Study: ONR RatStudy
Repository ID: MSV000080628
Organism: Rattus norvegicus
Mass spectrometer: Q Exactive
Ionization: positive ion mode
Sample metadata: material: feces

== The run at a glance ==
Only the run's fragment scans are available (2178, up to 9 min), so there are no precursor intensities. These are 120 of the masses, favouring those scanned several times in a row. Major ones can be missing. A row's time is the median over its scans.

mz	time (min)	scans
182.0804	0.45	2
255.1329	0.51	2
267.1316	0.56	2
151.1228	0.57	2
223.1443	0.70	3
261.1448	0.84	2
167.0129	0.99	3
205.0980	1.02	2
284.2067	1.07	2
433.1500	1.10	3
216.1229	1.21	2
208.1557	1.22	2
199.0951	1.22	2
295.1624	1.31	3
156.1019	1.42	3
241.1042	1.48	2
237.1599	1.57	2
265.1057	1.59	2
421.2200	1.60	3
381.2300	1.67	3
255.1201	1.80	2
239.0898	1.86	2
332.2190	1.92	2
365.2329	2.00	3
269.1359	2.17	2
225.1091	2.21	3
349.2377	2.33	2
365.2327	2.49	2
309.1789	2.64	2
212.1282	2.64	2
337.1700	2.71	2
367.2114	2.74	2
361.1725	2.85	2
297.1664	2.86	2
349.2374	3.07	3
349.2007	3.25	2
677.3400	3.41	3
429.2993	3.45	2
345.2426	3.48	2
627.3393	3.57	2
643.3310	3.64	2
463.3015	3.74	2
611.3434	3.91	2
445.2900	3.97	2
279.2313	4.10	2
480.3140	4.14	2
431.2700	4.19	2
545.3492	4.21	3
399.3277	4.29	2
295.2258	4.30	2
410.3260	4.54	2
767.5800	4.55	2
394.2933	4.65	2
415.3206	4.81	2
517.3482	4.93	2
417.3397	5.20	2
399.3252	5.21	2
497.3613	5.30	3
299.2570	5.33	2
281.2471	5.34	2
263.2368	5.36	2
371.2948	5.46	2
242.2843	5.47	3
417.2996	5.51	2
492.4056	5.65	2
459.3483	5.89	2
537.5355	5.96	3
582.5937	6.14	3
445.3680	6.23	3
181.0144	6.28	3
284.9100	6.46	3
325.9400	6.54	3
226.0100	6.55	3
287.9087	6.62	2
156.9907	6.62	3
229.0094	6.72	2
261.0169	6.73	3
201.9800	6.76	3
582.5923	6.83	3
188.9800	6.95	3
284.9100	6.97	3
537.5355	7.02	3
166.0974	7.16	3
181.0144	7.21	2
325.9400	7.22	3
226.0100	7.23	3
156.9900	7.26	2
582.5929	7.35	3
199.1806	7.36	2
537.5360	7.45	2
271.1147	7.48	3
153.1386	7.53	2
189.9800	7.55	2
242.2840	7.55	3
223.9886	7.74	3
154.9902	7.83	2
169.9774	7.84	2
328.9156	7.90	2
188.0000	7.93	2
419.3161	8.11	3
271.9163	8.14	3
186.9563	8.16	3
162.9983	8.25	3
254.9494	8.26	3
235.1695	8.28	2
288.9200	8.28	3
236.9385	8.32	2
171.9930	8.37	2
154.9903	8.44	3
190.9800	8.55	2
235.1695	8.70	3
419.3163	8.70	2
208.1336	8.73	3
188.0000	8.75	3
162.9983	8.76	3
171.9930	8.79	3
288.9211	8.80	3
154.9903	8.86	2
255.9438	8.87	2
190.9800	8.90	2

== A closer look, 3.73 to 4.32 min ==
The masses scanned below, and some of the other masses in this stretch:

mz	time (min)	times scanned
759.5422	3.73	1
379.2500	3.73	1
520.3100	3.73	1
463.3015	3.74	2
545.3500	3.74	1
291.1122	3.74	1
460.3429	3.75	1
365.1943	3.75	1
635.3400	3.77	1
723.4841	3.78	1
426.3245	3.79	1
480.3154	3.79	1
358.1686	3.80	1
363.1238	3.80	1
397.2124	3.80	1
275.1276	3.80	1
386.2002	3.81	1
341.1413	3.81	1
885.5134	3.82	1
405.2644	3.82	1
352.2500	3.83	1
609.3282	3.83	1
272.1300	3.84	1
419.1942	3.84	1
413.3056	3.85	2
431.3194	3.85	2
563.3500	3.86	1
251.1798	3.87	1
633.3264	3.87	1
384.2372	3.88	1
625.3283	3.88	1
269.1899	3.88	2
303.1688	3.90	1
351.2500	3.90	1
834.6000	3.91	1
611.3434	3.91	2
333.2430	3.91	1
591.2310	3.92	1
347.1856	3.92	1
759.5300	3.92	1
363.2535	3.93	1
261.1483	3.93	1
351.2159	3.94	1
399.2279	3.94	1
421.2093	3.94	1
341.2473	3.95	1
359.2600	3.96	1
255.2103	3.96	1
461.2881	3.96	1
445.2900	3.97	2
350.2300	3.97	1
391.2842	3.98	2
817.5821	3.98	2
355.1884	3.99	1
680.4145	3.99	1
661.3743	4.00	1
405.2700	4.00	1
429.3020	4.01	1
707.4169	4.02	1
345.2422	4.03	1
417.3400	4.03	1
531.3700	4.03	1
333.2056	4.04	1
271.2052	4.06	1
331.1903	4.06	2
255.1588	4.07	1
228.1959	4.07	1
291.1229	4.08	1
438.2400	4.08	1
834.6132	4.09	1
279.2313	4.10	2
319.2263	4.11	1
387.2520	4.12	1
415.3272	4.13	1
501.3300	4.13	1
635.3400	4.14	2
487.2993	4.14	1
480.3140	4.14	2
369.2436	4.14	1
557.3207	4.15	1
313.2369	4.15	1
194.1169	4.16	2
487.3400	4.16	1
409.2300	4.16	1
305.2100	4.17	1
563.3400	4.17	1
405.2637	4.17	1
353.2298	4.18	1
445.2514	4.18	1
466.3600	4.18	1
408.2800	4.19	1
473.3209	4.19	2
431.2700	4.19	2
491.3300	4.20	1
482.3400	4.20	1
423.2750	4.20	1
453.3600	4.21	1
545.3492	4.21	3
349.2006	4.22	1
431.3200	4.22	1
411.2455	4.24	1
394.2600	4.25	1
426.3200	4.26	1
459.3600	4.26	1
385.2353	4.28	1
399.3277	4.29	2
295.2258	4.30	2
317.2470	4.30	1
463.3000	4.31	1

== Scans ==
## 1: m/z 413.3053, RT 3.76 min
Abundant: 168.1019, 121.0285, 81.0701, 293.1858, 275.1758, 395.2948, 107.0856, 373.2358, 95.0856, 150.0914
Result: Best ion formula, uncertain: C27H41O3+. May be an in-source fragment.
Peak formulas, by exact mass: 81.0701 = C6H9+; 95.0856 = C7H11+; 107.0856 = C8H11+; 121.0285 = C7H5O2+; 395.2948 = C27H39O2+

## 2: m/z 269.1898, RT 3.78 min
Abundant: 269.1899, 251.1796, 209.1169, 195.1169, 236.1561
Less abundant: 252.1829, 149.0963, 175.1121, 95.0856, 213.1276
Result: Best ion formula, uncertain: C19H25O+.
Peak formulas, by exact mass: 95.0856 = C7H11+; 149.0963 = C10H13O+; 175.1121 = C12H15O+; 195.1169 = C15H15+; 213.1276 = C15H17O+; 236.1561 = C18H20+•; 251.1796 = C19H23+; 269.1899 = C19H25O+ (precursor)

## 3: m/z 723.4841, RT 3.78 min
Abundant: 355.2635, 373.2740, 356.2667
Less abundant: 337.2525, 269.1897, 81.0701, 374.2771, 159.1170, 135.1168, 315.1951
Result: By mass alone: 159.1170 C12H15+, 135.1168 C10H15+, 81.0701 C6H9+.

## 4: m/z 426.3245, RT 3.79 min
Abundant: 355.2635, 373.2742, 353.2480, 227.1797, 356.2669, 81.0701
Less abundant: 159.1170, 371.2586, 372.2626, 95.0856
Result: Likely cholic acid, CC(CCC(=O)O)C1CCC2C3C(O)CC4CC(O)CCC4(C)C3CC(O)C12C or a close isomer (C24H40O5, [M+NH4]+).
Possible structures for C24H40O5 [M+NH4]+ (probability): cholic acid, CC(CCC(=O)O)C1CCC2C3C(O)CC4CC(O)CCC4(C)C3CC(O)C12C 11%; avicholic acid, CC(CCC(=O)O)C1C(O)CC2C3C(O)CC4CC(O)CCC4(C)C3CCC21C 10%; 1,3,12-Trihydroxycholan-24-oic acid, CC(CCC(=O)O)C1CCC2C3CCC4CC(O)CC(O)C4(C)C3CC(O)C12C 10%; CC(CCC(=O)O)C1CCC2C3C(O)CC4CC(O)CCC4(C)C3C(O)CC12C 8%; 3a,4b,12a-Trihydroxy-5b-cholanoic acid, CC(CCC(=O)O)C1CCC2C3CCC4C(O)C(O)CCC4(C)C3CC(O)C12C 6%; something else 55%
Peak formulas, by exact mass: 81.0701 = C6H9+; 95.0856 = C7H11+; 159.1170 = C12H15+; 227.1797 = C17H23+; 355.2635 = C24H35O2+; 373.2742 = C24H37O3+

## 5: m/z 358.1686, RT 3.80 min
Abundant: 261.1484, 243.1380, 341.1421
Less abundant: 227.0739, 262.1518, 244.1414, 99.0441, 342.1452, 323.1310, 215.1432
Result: Likely formula C17H24O5S ([M+NH4]+, ion C17H28NO5S+).
Peak formulas, by exact mass: 99.0441 = C5H7O2+; 215.1432 = C15H19O+; 227.0739 = C11H15O3S+; 243.1380 = C16H19O2+; 261.1484 = C16H21O3+; 323.1310 = C17H23O4S+; 341.1421 = C17H25O5S+

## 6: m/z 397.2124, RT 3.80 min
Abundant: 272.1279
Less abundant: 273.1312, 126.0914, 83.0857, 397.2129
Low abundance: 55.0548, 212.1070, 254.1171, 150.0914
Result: Best ion formula, uncertain: C23H29N2O4+.
Peak formulas, by exact mass: 83.0857 = C6H11+; 126.0914 = C7H12NO+; 272.1279 = C16H18NO3+; 397.2129 = C23H29N2O4+ (precursor)

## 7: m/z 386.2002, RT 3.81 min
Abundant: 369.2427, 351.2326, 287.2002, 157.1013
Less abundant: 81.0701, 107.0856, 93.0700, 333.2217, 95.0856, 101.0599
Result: By mass alone: 157.1013 C12H13+, 107.0856 C8H11+, 95.0856 C7H11+, 93.0700 C7H9+, 81.0701 C6H9+.

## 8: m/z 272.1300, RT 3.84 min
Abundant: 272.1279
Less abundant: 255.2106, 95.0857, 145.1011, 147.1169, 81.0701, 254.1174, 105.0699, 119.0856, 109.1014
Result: By mass alone: 147.1169 C11H15+, 145.1011 C11H13+, 119.0856 C9H11+, 109.1014 C8H13+, 105.0699 C8H9+, 95.0857 C7H11+, 81.0701 C6H9+.

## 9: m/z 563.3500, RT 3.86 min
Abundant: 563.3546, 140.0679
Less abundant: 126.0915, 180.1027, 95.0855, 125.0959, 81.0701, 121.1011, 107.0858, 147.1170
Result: By mass alone: 147.1170 C11H15+, 107.0858 C8H11+, 95.0855 C7H11+, 81.0701 C6H9+.

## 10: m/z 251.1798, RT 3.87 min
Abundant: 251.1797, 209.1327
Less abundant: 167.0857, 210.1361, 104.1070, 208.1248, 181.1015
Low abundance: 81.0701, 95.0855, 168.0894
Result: Composition C19H23+; not identified further.
Peak formulas, by exact mass: 81.0701 = C6H9+; 95.0855 = C7H11+; 167.0857 = C13H11+; 181.1015 = C14H13+; 209.1327 = C16H17+; 251.1797 = C19H23+ (precursor)

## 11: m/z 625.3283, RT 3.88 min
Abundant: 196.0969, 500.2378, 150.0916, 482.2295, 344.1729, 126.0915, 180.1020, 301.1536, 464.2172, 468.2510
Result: Unassigned.

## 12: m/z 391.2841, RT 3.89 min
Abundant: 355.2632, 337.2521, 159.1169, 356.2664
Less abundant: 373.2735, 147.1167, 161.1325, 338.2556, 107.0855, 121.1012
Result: Likely formula C24H38O4 ([M+H]+, ion C24H39O4+).
Possible structures for C24H38O4 [M+H]+ (probability): 3beta,6beta-Dihydroxychol-4-en-24-oic Acid, CC(CCC(=O)O)C1CCC2C3CC(O)C4=CC(O)CCC4(C)C3CCC12C 6%; 3beta,7beta-Dihydroxychol-5-en-24-oic Acid, CC(CCC(=O)O)C1CCC2C3C(O)C=C4CC(O)CCC4(C)C3CCC12C 6%; something else 88%
Peak formulas, by exact mass: 107.0855 = C8H11+; 147.1167 = C11H15+; 159.1169 = C12H15+; 161.1325 = C12H17+; 337.2521 = C24H33O+; 355.2632 = C24H35O2+; 373.2735 = C24H37O3+

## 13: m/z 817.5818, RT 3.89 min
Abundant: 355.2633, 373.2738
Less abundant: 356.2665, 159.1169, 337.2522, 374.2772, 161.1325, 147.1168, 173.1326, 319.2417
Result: Composition C48H81O10+; not identified further.
Peak formulas, by exact mass: 147.1168 = C11H15+; 159.1169 = C12H15+; 161.1325 = C12H17+; 173.1326 = C13H17+; 319.2417 = C24H31+; 337.2522 = C24H33O+; 355.2633 = C24H35O2+; 373.2738 = C24H37O3+

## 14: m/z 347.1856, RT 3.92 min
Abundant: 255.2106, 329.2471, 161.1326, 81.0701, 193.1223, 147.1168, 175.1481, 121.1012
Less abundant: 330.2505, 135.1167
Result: Composition C20H27O5+; not identified further.
Peak formulas, by exact mass: 81.0701 = C6H9+; 135.1167 = C10H15+; 147.1168 = C11H15+; 161.1326 = C12H17+; 175.1481 = C13H19+; 193.1223 = C12H17O2+

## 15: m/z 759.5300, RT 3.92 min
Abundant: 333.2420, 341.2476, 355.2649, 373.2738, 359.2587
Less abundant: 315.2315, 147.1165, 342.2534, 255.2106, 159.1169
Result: By mass alone: 159.1169 C12H15+, 147.1165 C11H15+.

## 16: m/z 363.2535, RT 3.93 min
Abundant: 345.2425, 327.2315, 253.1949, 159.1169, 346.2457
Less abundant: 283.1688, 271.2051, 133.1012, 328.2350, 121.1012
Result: Likely formula C22H34O4 ([M+H]+, ion C22H35O4+).
Possible structures (probability): Dinorhyocholic acid, CC(C(=O)O)C1CCC2C3C(O)C(O)C4CC(O)CCC4(C)C3CCC12C as [M+H-H2O]+ 12%; CC1C(=O)OC2CC3C4CCC5CC(O)C(O)CC5(C)C4CCC3(C)C21 as [M+H]+ 9%; CC(C(=O)O)C1CCC2C3CCC4CC(O)CCC4(C)C3C(=O)CC12C as [M+H]+ 8%; Dinoravicholic acid, CC(C(=O)O)C1C(O)CC2C3C(O)CC4CC(O)CCC4(C)C3CCC21C as [M+H-H2O]+ 7%; something else 64%
Peak formulas, by exact mass: 133.1012 = C10H13+; 159.1169 = C12H15+; 253.1949 = C19H25+; 271.2051 = C19H27O+; 283.1688 = C19H23O2+; 327.2315 = C22H31O2+; 345.2425 = C22H33O3+

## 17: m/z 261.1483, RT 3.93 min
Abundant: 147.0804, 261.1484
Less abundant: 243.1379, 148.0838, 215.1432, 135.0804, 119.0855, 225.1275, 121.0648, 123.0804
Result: Composition C16H21O3+; not identified further.
Peak formulas, by exact mass: 119.0855 = C9H11+; 121.0648 = C8H9O+; 123.0804 = C8H11O+; 135.0804 = C9H11O+; 147.0804 = C10H11O+; 215.1432 = C15H19O+; 225.1275 = C16H17O+; 243.1379 = C16H19O2+; 261.1484 = C16H21O3+ (precursor)

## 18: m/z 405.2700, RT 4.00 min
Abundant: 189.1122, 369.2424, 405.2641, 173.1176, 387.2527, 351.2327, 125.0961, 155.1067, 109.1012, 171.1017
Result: By mass alone: 109.1012 C8H13+.

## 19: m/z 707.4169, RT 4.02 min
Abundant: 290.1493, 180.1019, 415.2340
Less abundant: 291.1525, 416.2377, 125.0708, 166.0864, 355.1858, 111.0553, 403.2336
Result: By mass alone: 111.0553 C5H7N2O+.

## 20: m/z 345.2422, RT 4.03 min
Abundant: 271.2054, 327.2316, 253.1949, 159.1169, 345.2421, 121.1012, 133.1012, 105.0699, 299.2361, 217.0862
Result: Composition C22H33O3+; not identified further.
Peak formulas, by exact mass: 105.0699 = C8H9+; 133.1012 = C10H13+; 159.1169 = C12H15+; 217.0862 = C13H13O3+; 253.1949 = C19H25+; 271.2054 = C19H27O+; 299.2361 = C21H31O+; 327.2316 = C22H31O2+; 345.2421 = C22H33O3+ (precursor)

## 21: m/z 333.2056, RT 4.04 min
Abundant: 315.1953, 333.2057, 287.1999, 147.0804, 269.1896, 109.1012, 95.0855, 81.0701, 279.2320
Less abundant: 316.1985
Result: Likely formula C20H28O4 ([M+H]+, ion C20H29O4+).
Possible structures for C20H28O4 [M+H]+ (probability): C=C1C(=O)C23CCC4C(C)(C(=O)O)CCCC4(C)C2CCC1(O)C3 12%; CC(C)(O)c1ccc2c(c1)C(O)CC1C(C)(C(=O)O)CCCC21C 8%; 9-Hydroxy-15-oxokaur-16-en-19-oic acid, C=C1C(=O)C23CCC4C(C)(C(=O)O)CCCC4(C)C2(O)CCC1C3 7%; C=C1C(=O)C23CCC4C(C)(C(=O)O)CCCC4(C)C2C(O)CC1C3 4%; CC1(C(=O)O)CCCC2(C)C3CCC4(O)CC3(C=C4C=O)CCC12 3%; something else 66%
Peak formulas, by exact mass: 81.0701 = C6H9+; 95.0855 = C7H11+; 109.1012 = C8H13+; 147.0804 = C10H11O+; 269.1896 = C19H25O+; 287.1999 = C19H27O2+; 315.1953 = C20H27O3+; 333.2057 = C20H29O4+ (precursor)

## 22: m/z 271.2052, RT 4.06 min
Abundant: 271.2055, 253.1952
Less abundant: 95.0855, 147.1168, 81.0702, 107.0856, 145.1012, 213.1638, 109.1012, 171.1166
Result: Composition C19H27O+; not identified further.
Peak formulas, by exact mass: 81.0702 = C6H9+; 95.0855 = C7H11+; 107.0856 = C8H11+; 109.1012 = C8H13+; 145.1012 = C11H13+; 147.1168 = C11H15+; 171.1166 = C13H15+; 213.1638 = C16H21+; 253.1952 = C19H25+; 271.2055 = C19H27O+ (precursor)

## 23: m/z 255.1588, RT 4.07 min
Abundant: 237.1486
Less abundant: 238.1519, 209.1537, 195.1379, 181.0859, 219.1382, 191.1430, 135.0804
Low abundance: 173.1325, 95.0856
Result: Likely formula C14H22O4 ([M+H]+, ion C14H23O4+).
Peak formulas, by exact mass: 135.0804 = C9H11O+; 173.1325 = C13H17+; 181.0859 = C10H13O3+; 191.1430 = C13H19O+; 195.1379 = C12H19O2+; 209.1537 = C13H21O2+; 219.1382 = C14H19O2+; 237.1486 = C14H21O3+

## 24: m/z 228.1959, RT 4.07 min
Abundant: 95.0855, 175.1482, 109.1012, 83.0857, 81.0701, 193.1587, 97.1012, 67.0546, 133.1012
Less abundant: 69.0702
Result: Composition C13H26NO2+; not identified further.
Peak formulas, by exact mass: 67.0546 = C5H7+; 69.0702 = C5H9+; 81.0701 = C6H9+; 83.0857 = C6H11+; 95.0855 = C7H11+; 97.1012 = C7H13+; 109.1012 = C8H13+; 133.1012 = C10H13+; 175.1482 = C13H19+; 193.1587 = C13H21O+

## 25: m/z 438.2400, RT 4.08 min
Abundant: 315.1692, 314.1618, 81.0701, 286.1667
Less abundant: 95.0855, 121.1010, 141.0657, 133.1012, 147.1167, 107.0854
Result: Best ion formula, uncertain: C25H32N3O4+. This spectrum alone may not be enough to confirm it.
Possible structures for C25H31N3O4 [M+H]+ (probability): Dicoumaroyl Spermidine, O=C(C=Cc1ccc(O)cc1)NCCCCNCCCNC(=O)C=Cc1ccc(O)cc1 23%; O=C1CC(c2ccc(O)cc2)NCCCN(C(=O)C=Cc2ccc(O)cc2)CCCCN1 8%; something else 69%
Peak formulas, by exact mass: 81.0701 = C6H9+; 95.0855 = C7H11+; 107.0854 = C8H11+; 133.1012 = C10H13+; 141.0657 = C6H9N2O2+; 147.1167 = C11H15+; 286.1667 = C17H22N2O2+•; 314.1618 = C18H22N2O3+•; 315.1692 = C18H23N2O3+

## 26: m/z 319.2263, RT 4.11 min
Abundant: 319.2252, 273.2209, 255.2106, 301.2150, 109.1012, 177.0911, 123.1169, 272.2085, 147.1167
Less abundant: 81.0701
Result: Composition C20H31O3+; not identified further.
Peak formulas, by exact mass: 81.0701 = C6H9+; 109.1012 = C8H13+; 123.1169 = C9H15+; 147.1167 = C11H15+; 177.0911 = C11H13O2+; 255.2106 = C19H27+; 273.2209 = C19H29O+; 301.2150 = C20H29O2+; 319.2252 = C20H31O3+ (precursor)

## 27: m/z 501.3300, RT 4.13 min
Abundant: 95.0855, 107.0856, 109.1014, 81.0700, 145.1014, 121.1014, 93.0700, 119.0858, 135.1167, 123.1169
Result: Formula candidates: C29H45N2O5+, score 0.10. By mass alone: 145.1014 C11H13+, 135.1167 C10H15+, 123.1169 C9H15+, 119.0858 C9H11+, 109.1014 C8H13+, 107.0856 C8H11+, 95.0855 C7H11+, 93.0700 C7H9+, 81.0700 C6H9+.

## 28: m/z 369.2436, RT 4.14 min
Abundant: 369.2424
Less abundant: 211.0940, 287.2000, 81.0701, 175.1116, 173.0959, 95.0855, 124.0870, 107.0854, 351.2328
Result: Composition C24H33O3+; not identified further. Class: Steroids and steroid derivatives. May be an in-source fragment.
Peak formulas, by exact mass: 81.0701 = C6H9+; 95.0855 = C7H11+; 107.0854 = C8H11+; 173.0959 = C12H13O+; 175.1116 = C12H15O+; 287.2000 = C19H27O2+; 351.2328 = C24H31O2+; 369.2424 = C24H33O3+ (precursor)

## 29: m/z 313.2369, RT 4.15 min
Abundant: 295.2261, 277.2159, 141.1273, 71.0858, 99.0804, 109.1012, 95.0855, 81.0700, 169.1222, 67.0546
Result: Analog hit: FA 18:2;O | [M+H]+ | delta +15.9949 | +O. Formula C18H32O4, [M+H]+. The scaffold is a hypothesis.
Peak formulas, by exact mass: 67.0546 = C5H7+; 71.0858 = C5H11+; 81.0700 = C6H9+; 95.0855 = C7H11+; 99.0804 = C6H11O+; 109.1012 = C8H13+; 169.1222 = C10H17O2+; 277.2159 = C18H29O2+; 295.2261 = C18H31O3+

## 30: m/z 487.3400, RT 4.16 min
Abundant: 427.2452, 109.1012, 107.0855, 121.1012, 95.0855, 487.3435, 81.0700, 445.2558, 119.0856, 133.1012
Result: Composition C30H47O5+; not identified further.
Peak formulas, by exact mass: 81.0700 = C6H9+; 95.0855 = C7H11+; 107.0855 = C8H11+; 109.1012 = C8H13+; 119.0856 = C9H11+; 133.1012 = C10H13+; 487.3435 = C30H47O5+ (precursor)

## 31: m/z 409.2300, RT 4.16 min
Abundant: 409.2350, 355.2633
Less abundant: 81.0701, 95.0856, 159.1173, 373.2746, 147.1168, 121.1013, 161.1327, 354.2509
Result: By mass alone: 161.1327 C12H17+, 159.1173 C12H15+, 147.1168 C11H15+, 95.0856 C7H11+, 81.0701 C6H9+.

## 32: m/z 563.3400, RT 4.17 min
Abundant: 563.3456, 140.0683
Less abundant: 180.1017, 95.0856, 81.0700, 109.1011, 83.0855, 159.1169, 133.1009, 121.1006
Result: By mass alone: 159.1169 C12H15+, 133.1009 C10H13+, 109.1011 C8H13+, 95.0856 C7H11+, 83.0855 C6H11+, 81.0700 C6H9+.

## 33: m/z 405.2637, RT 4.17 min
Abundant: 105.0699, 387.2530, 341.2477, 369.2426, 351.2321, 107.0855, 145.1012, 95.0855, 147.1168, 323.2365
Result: Composition C24H37O5+; not identified further.
Peak formulas, by exact mass: 95.0855 = C7H11+; 105.0699 = C8H9+; 107.0855 = C8H11+; 145.1012 = C11H13+; 147.1168 = C11H15+; 323.2365 = C23H31O+; 341.2477 = C23H33O2+; 351.2321 = C24H31O2+; 369.2426 = C24H33O3+; 387.2530 = C24H35O4+

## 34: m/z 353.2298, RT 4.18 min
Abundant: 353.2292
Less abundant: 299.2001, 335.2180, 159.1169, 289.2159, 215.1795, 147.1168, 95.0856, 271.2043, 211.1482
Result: Losses from the precursor: H2O to 335.2180, 3 H2O to 299.2001. By mass alone: 159.1169 C12H15+, 147.1168 C11H15+, 95.0856 C7H11+.

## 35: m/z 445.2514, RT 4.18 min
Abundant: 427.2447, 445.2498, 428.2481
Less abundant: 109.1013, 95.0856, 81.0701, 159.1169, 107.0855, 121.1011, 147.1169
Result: Formula candidates: C33H33O+, score 0.64; C21H37N2O8+, score 0.24. Under C33H33O+: peaks explained: 427.2447 C33H31+, 159.1169 C12H15+, 147.1169 C11H15+, 109.1013 C8H13+, 107.0855 C8H11+, 95.0856 C7H11+, 81.0701 C6H9+.

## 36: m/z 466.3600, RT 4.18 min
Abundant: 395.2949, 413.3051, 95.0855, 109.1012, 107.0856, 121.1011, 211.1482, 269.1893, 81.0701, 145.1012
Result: By mass alone: 145.1012 C11H13+, 109.1012 C8H13+, 107.0856 C8H11+, 95.0855 C7H11+, 81.0701 C6H9+.

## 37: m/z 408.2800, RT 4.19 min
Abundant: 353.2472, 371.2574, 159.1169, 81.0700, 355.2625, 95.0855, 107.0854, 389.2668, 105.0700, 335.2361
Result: By mass alone: 159.1169 C12H15+, 107.0854 C8H11+, 105.0700 C8H9+, 95.0855 C7H11+, 81.0700 C6H9+.

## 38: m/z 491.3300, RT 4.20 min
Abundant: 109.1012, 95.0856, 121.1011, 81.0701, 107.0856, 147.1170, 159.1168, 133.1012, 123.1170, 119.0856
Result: Formula candidates: C36H43O+, score 0.39. By mass alone: 159.1168 C12H15+, 147.1170 C11H15+, 133.1012 C10H13+, 123.1170 C9H15+, 119.0856 C9H11+, 109.1012 C8H13+, 107.0856 C8H11+, 95.0856 C7H11+, 81.0701 C6H9+.

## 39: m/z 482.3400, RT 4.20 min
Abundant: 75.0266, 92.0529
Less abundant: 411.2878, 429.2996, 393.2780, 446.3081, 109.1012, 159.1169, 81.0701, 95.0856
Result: By mass alone: 159.1169 C12H15+, 109.1012 C8H13+, 95.0856 C7H11+, 81.0701 C6H9+.

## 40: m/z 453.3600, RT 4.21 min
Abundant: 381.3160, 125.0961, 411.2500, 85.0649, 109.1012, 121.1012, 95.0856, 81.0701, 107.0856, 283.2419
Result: Tentatively 5beta-Bufol, CC(CCCC(C)(O)CO)C1CCC2C3C(O)CC4CC(O)CCC4(C)C3CC(O)C12C or a related isomer (C27H48O5, [M+H]+). Class: Steroids and steroid derivatives.
Peak formulas, by exact mass: 81.0701 = C6H9+; 85.0649 = C5H9O+; 95.0856 = C7H11+; 107.0856 = C8H11+; 109.1012 = C8H13+; 125.0961 = C8H13O+; 381.3160 = C27H41O+

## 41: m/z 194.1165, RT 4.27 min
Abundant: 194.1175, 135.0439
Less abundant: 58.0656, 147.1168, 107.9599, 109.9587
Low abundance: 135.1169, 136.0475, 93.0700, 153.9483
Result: Best ion formula, uncertain: C11H16NO2+.
Peak formulas, by exact mass: 58.0656 = C3H8N+; 93.0700 = C7H9+; 135.0439 = C8H7O2+; 135.1169 = C10H15+; 194.1175 = C11H16NO2+ (precursor)

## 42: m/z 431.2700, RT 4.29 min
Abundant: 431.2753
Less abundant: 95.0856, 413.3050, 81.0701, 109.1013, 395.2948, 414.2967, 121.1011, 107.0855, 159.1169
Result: Losses from the precursor: HCl to 395.2948. By mass alone: 159.1169 C12H15+, 109.1013 C8H13+, 107.0855 C8H11+, 95.0856 C7H11+, 81.0701 C6H9+.

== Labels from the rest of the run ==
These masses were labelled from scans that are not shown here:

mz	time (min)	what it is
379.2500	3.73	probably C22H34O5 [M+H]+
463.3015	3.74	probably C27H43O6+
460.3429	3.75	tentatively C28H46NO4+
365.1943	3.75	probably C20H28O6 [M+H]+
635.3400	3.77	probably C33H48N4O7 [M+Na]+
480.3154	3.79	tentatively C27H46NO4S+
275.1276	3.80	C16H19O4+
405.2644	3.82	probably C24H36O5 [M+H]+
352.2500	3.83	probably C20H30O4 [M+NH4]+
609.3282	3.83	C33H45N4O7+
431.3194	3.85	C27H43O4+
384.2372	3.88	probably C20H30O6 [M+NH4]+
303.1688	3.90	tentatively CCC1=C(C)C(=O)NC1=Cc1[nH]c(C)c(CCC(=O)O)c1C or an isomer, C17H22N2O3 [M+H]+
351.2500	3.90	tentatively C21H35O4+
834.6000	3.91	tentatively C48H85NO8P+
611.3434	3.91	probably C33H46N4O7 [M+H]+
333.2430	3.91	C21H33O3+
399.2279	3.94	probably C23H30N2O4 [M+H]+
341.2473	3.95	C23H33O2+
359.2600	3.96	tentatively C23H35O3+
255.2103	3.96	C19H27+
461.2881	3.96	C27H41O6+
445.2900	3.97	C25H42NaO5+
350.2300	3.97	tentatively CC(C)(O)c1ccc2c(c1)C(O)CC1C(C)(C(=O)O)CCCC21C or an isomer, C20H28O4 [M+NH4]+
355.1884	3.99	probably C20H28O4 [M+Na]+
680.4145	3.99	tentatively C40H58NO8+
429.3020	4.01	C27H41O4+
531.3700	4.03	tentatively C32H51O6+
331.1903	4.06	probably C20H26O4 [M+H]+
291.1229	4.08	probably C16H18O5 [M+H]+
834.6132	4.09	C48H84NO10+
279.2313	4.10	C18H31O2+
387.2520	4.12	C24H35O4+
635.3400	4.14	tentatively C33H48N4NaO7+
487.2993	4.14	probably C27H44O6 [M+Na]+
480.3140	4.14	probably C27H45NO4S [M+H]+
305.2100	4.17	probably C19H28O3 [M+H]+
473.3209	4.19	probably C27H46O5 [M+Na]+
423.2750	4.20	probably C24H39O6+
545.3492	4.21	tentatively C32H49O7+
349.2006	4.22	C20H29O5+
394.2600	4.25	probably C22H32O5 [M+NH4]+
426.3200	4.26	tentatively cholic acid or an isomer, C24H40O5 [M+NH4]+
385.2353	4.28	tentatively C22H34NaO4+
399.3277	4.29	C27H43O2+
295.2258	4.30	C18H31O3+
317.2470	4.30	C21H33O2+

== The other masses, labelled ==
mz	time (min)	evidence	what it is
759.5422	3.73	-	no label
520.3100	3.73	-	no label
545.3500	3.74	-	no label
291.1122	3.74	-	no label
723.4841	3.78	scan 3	no label
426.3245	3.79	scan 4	likely cholic acid or an isomer, C24H40O5 [M+NH4]+
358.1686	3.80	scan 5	probably C17H24O5S [M+NH4]+
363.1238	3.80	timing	probably [M+Na]+ of the molecule that gives 358.1686 (C17H24O5S)
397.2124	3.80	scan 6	tentatively C23H29N2O4+
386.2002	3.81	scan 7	no label
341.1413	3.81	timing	probably [M+H]+ of the molecule that gives 358.1686 (C17H24O5S)
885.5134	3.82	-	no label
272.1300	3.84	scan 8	no label
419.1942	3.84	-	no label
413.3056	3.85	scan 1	tentatively C27H41O3+
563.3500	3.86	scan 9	no label
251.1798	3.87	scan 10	C19H23+
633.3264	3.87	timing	probably [M+Na]+ of the molecule that gives 611.3434 (C33H46N4O7)
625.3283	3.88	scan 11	no label
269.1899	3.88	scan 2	tentatively C19H25O+
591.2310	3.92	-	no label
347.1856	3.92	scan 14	C20H27O5+
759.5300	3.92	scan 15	no label
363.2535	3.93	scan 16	probably C22H34O4 [M+H]+
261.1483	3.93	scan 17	C16H21O3+
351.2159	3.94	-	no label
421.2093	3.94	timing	probably [M+Na]+ of the molecule that gives 399.2279 (C23H30N2O4)
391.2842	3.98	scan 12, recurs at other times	probably C24H38O4 [M+H]+ (perhaps background, or a peak's tail)
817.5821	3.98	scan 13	C48H81O10+
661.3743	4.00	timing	probably [2M+H]+ of the molecule that gives 331.1903 (C20H26O4)
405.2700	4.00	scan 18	no label
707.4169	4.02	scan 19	no label
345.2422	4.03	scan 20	C22H33O3+
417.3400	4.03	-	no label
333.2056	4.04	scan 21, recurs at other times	probably C20H28O4 [M+H]+ (perhaps background, or a peak's tail)
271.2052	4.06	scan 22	C19H27O+
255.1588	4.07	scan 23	probably C14H22O4 [M+H]+
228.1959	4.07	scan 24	C13H26NO2+
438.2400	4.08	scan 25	tentatively C25H32N3O4+
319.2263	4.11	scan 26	C20H31O3+
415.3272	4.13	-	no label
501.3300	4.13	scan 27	no label
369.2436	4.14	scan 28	C24H33O3+
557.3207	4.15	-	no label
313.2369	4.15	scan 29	probably C18H32O4 [M+H]+
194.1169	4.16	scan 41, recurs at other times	tentatively C11H16NO2+ (perhaps background, or a peak's tail)
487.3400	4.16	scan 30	C30H47O5+
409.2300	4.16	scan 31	no label
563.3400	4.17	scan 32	no label
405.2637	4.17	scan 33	C24H37O5+
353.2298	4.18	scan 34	no label
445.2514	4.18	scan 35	no label
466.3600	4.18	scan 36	no label
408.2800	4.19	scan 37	no label
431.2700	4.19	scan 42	no label
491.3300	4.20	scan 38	no label
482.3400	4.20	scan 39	no label
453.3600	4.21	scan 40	tentatively 5beta-Bufol or an isomer, C27H48O5 [M+H]+
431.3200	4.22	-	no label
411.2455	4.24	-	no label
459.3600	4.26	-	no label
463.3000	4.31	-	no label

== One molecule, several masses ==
- At 3.80 min, 3 masses probably come from one molecule, C17H24O5S: 358.1686 [M+NH4]+, 341.1413 [M+H]+ and 363.1238 [M+Na]+.
- At 3.91 min, 2 masses probably come from one molecule, C33H46N4O7: 611.3434 [M+H]+ and 633.3264 [M+Na]+.
- At 3.94 min, 2 masses probably come from one molecule, C23H30N2O4: 399.2279 [M+H]+ and 421.2093 [M+Na]+.
- At 4.06 min, 2 masses probably come from one molecule, C20H26O4: 331.1903 [M+H]+ and 661.3743 [2M+H]+.